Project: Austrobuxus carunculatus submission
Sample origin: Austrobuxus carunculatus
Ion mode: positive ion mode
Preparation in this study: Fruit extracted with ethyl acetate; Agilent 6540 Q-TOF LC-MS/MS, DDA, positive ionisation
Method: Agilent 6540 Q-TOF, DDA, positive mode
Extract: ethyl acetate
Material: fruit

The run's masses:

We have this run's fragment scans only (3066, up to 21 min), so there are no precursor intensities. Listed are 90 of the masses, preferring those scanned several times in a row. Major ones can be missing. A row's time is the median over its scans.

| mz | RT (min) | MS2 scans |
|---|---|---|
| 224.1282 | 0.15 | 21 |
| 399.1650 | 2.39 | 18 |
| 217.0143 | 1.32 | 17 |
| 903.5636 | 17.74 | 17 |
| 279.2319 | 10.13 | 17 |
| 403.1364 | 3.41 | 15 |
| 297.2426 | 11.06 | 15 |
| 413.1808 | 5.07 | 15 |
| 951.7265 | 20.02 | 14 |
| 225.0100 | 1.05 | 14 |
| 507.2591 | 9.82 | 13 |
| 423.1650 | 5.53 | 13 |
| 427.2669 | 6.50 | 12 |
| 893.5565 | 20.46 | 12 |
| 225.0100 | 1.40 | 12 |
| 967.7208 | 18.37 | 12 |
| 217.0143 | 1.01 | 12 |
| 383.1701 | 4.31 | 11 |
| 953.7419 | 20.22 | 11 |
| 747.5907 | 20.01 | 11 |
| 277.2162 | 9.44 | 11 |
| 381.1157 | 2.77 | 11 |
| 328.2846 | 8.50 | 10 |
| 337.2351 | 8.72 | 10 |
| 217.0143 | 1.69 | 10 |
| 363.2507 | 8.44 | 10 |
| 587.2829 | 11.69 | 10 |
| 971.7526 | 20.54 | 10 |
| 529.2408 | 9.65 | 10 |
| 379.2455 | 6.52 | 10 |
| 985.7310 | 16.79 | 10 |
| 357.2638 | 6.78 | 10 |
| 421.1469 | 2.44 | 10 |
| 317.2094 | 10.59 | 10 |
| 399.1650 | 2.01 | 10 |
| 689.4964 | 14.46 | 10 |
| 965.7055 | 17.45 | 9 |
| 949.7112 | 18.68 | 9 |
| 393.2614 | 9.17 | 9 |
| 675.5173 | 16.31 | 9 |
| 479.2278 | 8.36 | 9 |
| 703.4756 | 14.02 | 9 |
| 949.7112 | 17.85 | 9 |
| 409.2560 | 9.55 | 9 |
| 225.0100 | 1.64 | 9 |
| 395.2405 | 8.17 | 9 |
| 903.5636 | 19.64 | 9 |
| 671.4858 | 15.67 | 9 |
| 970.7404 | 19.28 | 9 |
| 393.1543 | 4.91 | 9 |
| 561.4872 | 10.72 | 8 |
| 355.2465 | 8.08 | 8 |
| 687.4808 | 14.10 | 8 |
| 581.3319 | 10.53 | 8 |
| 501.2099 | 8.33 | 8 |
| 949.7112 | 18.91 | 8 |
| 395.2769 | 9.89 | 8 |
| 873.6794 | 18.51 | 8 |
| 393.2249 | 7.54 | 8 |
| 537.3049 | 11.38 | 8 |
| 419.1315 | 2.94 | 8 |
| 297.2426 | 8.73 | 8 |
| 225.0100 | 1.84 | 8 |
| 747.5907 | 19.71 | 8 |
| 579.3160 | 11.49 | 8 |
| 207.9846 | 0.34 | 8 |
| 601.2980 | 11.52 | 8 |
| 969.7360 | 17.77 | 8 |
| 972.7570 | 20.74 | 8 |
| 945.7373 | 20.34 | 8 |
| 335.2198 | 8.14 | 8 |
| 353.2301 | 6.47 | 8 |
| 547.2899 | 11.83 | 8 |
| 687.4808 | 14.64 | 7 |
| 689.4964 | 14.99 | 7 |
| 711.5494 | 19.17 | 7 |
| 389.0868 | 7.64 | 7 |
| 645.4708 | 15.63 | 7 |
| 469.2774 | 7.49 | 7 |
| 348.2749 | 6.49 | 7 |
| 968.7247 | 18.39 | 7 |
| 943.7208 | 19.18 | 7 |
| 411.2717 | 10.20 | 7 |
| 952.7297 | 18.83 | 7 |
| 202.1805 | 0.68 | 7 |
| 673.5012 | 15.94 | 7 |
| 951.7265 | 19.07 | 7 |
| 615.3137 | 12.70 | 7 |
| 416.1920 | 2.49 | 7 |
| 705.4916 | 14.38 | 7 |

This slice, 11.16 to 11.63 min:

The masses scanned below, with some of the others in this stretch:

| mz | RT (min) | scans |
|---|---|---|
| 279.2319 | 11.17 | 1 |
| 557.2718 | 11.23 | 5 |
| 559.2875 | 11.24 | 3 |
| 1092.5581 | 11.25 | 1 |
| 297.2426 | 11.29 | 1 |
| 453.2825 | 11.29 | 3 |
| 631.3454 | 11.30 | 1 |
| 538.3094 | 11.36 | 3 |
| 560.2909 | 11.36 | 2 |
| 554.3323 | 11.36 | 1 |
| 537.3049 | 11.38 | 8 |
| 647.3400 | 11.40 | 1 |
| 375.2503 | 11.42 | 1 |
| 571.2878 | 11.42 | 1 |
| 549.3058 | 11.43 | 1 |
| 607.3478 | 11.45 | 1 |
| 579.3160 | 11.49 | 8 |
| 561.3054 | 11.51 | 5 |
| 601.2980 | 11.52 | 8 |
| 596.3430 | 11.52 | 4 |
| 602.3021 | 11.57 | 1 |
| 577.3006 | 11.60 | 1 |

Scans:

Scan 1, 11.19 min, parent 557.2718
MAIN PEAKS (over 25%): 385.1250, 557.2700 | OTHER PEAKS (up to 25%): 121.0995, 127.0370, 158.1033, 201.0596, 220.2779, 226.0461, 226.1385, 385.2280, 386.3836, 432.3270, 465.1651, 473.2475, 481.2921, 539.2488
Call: Tentative composition C29H42NaO9+. (p = 0.81).
Peak assignments: 127.0370: C4H8NaO3+ | 201.0596: C5H13O8+ | 385.1250: C19H22NaO7+ | 557.2700: C29H42NaO9+ (precursor)

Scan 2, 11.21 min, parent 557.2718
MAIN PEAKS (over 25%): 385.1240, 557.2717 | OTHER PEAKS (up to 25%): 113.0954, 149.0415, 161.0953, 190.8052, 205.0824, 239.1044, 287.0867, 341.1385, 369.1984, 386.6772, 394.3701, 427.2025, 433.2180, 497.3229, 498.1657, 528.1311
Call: Tentative composition C29H42NaO9+. (p = 0.81).
Peak assignments: 113.0954: C7H13O+ | 161.0953: C11H13O+ | 205.0824: C10H14NaO3+ | 239.1044: C14H16NaO2+ | 341.1385: C20H21O5+ | 385.1240: C19H22NaO7+ | 433.2180: C22H34NaO7+ | 557.2717: C29H42NaO9+ (precursor)

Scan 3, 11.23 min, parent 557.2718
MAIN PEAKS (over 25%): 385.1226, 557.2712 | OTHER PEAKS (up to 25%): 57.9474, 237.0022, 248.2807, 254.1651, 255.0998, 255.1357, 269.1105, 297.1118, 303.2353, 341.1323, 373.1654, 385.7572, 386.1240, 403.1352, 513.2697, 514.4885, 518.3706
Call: Tentative composition C29H42NaO9+.

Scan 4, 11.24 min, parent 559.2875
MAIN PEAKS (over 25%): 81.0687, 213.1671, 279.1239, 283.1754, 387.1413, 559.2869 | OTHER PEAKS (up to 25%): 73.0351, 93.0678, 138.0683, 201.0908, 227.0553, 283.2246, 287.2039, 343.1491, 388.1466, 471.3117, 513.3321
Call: Tentative composition C29H44NaO9+.

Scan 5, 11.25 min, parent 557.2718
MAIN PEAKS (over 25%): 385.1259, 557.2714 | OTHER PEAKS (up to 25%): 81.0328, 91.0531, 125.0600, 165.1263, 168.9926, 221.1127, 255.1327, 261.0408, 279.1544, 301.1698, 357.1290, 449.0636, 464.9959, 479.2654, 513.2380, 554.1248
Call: Tentative composition C29H42NaO9+. (p = 0.81).
Peak assignments: 81.0328: C5H5O+ | 91.0531: C7H7+ | 125.0600: C7H9O2+ | 165.1263: C11H17O+ | 385.1259: C19H22NaO7+ | 557.2714: C29H42NaO9+ (precursor)

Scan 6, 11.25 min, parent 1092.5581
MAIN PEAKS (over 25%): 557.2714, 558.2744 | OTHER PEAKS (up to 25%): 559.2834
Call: Tentative composition C52H86NO23+. Much of the strong signal is not assigned to this ion.

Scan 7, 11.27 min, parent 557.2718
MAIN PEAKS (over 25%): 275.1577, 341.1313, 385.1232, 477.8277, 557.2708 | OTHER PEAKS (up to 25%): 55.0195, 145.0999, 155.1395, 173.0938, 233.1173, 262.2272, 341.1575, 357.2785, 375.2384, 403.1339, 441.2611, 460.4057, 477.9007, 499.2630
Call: Tentative composition C29H42NaO9+. This scan alone may not settle the call.

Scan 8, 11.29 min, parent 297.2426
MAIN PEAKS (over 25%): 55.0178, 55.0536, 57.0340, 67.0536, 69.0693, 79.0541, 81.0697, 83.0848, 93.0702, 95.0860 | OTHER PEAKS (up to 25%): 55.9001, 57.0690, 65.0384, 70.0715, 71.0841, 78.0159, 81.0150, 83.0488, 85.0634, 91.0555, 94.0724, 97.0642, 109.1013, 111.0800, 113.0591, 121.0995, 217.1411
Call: Tentatively the lipid FA 18:2;O (C18H32O3, [M+H]+). (p = 0.65).
Peak assignments: 55.0178: C3H3O+ | 55.0536: C4H7+ | 57.0340: C3H5O+ | 57.0690: C4H9+ | 65.0384: C5H5+ | 67.0536: C5H7+ | 69.0693: C5H9+ | 79.0541: C6H7+ | 81.0697: C6H9+ | 83.0488: C5H7O+ | 83.0848: C6H11+ | 93.0702: C7H9+ | 95.0860: C7H11+ | 97.0642: C6H9O+ | 109.1013: C8H13+ | 111.0800: C7H11O+ | 113.0591: C6H9O2+

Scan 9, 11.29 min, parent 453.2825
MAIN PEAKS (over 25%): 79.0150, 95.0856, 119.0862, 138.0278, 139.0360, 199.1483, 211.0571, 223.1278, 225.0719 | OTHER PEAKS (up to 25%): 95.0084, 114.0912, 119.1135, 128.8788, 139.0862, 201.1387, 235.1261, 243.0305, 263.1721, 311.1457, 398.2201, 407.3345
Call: Small ions: 114.0912 C6H12NO+, 95.0856 C7H11+. No confident formula. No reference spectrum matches.

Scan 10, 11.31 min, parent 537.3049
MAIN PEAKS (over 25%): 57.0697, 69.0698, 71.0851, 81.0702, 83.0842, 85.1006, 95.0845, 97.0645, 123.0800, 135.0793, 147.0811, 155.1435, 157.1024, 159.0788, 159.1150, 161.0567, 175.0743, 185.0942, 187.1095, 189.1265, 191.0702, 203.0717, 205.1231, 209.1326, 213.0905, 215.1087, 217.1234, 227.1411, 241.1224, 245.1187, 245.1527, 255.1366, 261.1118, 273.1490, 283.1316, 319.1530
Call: Small ions: 155.1435 C10H19O+, 123.0800 C8H11O+, 97.0645 C6H9O+, 85.1006 C6H13+, 81.0702 C6H9+, 71.0851 C5H11+, 69.0698 C5H9+, 57.0697 C4H9+. No confident formula. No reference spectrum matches.

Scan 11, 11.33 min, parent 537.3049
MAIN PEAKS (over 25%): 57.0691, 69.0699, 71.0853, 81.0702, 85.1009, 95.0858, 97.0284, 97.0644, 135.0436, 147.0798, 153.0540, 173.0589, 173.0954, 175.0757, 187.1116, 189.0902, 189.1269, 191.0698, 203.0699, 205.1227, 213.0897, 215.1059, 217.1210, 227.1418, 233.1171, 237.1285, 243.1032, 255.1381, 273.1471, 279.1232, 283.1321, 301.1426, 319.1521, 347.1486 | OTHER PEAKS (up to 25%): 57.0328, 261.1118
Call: Small ions: 97.0644 C6H9O+, 97.0284 C5H5O2+, 95.0858 C7H11+, 85.1009 C6H13+, 81.0702 C6H9+, 71.0853 C5H11+, 69.0699 C5H9+, 57.0328 C3H5O+. No confident formula. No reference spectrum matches.

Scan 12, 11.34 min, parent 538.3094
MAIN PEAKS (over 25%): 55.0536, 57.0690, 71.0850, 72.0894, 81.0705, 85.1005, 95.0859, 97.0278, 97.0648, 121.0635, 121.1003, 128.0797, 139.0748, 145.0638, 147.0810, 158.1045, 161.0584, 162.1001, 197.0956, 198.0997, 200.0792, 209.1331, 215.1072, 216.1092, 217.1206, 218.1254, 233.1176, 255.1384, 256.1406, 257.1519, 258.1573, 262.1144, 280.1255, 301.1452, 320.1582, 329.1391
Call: Small ions: 97.0648 C6H9O+, 95.0859 C7H11+, 85.1005 C6H13+, 71.0850 C5H11+, 55.0536 C4H7+. No confident formula. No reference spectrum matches.

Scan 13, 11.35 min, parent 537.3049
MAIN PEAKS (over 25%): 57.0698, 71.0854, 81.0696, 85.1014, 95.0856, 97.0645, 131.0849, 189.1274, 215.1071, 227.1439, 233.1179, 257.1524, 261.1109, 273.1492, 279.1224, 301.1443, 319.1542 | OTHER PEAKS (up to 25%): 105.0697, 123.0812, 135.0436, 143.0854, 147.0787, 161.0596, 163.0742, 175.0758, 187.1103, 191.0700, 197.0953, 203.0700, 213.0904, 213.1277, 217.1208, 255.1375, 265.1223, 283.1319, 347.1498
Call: Tentative composition C29H45O9+. (p = 0.58).
Peak assignments: 57.0698: C4H9+ | 71.0854: C5H11+ | 81.0696: C6H9+ | 85.1014: C6H13+ | 95.0856: C7H11+ | 97.0645: C6H9O+ | 105.0697: C8H9+ | 123.0812: C8H11O+ | 131.0849: C10H11+ | 135.0436: C8H7O2+ | 143.0854: C11H11+ | 161.0596: C10H9O2+ | 163.0742: C10H11O2+ | 175.0758: C11H11O2+ | 189.1274: C13H17O+ | 191.0700: C11H11O3+ | 197.0953: C14H13O+ | 203.0700: C12H11O3+ | 213.0904: C14H13O2+ | 213.1277: C15H17O+ | 215.1071: C14H15O2+ | 233.1179: C14H17O3+ | 255.1375: C17H19O2+ | 257.1524: C17H21O2+ | 261.1109: C15H17O4+ | 265.1223: C18H17O2+ | 273.1492: C17H21O3+ | 279.1224: C15H19O5+ | 283.1319: C18H19O3+ | 319.1542: C18H23O5+ | 347.1498: C19H23O6+

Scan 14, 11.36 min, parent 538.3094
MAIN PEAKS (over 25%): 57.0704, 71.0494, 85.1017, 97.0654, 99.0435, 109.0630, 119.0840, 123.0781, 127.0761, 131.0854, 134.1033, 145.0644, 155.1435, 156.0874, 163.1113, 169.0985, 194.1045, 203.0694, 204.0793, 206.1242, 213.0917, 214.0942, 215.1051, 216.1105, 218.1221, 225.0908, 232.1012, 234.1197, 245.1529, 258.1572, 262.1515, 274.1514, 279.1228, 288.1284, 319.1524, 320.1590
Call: Small ions: 163.1113 C11H15O+, 131.0854 C10H11+, 71.0494 C4H7O+, 57.0704 C4H9+. No confident formula. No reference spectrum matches.

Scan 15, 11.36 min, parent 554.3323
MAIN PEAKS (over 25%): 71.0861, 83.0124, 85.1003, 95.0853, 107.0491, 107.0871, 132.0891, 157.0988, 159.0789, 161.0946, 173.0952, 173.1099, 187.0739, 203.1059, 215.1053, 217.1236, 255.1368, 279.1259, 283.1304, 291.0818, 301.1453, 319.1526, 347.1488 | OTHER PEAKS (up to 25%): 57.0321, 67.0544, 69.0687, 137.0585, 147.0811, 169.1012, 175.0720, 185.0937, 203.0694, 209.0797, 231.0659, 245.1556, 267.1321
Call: Small ions: 169.1012 C13H13+, 107.0491 C7H7O+, 95.0853 C7H11+, 83.0124 C4H3O2+, 67.0544 C5H7+. No confident formula. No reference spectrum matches.

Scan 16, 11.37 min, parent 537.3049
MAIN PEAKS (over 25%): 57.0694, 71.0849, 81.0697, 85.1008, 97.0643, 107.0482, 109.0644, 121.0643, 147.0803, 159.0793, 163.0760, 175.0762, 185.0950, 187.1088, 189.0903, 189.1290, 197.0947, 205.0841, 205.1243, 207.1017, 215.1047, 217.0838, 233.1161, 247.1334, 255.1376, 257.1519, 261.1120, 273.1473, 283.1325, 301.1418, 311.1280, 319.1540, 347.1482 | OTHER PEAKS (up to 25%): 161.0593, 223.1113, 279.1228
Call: Small ions: 121.0643 C8H9O+, 109.0644 C7H9O+, 97.0643 C6H9O+, 85.1008 C6H13+, 81.0697 C6H9+, 71.0849 C5H11+, 57.0694 C4H9+. No confident formula. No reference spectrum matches.

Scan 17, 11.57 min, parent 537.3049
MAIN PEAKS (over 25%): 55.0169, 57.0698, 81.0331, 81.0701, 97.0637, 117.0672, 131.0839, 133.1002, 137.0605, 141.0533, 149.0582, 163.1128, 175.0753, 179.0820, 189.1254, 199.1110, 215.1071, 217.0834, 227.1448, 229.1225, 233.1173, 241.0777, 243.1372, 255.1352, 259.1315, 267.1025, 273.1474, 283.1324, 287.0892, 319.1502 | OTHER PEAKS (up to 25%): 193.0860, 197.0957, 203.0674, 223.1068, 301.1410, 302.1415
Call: Small ions: 81.0701 C6H9+, 81.0331 C5H5O+, 57.0698 C4H9+. No confident formula. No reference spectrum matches.

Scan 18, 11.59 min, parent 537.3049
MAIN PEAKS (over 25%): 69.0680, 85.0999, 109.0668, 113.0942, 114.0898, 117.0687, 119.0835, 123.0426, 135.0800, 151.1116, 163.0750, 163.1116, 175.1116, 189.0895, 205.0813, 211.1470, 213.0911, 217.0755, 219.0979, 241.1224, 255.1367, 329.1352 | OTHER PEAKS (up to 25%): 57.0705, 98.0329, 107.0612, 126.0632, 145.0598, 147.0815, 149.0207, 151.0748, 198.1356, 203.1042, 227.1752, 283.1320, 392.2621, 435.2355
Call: Small ions: 163.1116 C11H15O+, 151.1116 C10H15O+, 135.0800 C9H11O+. No confident formula. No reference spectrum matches.

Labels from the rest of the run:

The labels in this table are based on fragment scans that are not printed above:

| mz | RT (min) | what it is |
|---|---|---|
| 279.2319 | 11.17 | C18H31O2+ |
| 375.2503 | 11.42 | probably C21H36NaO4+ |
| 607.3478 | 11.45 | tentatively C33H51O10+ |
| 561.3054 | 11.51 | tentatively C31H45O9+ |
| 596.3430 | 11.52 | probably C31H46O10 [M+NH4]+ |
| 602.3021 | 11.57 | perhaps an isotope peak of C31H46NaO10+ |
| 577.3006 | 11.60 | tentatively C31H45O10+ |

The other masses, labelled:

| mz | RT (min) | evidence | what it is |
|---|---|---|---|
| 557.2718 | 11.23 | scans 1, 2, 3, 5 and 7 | tentatively C29H42NaO9+ |
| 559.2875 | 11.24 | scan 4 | tentatively C29H44NaO9+ |
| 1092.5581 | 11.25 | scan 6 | tentatively C52H86NO23+ (the spectrum may be mixed) |
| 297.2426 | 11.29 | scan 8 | tentatively FA 18:2;O, C18H32O3 [M+H]+ |
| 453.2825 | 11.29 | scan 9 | unlabelled |
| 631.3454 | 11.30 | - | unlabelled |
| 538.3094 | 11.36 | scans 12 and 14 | unlabelled |
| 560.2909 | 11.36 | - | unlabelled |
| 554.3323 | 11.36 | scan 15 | unlabelled |
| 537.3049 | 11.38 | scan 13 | tentatively C29H45O9+ |
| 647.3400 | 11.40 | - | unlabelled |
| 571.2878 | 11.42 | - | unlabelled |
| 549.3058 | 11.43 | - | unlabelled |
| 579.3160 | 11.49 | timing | probably [M+H]+ of the molecule that gives 596.3430 (C31H46O10) |
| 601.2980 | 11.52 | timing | probably [M+Na]+ of the molecule that gives 596.3430 (C31H46O10) |

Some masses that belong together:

- At 11.52 min, 3 masses probably come from one molecule, C31H46O10: 596.3430 [M+NH4]+, 579.3160 [M+H]+ and 601.2980 [M+Na]+.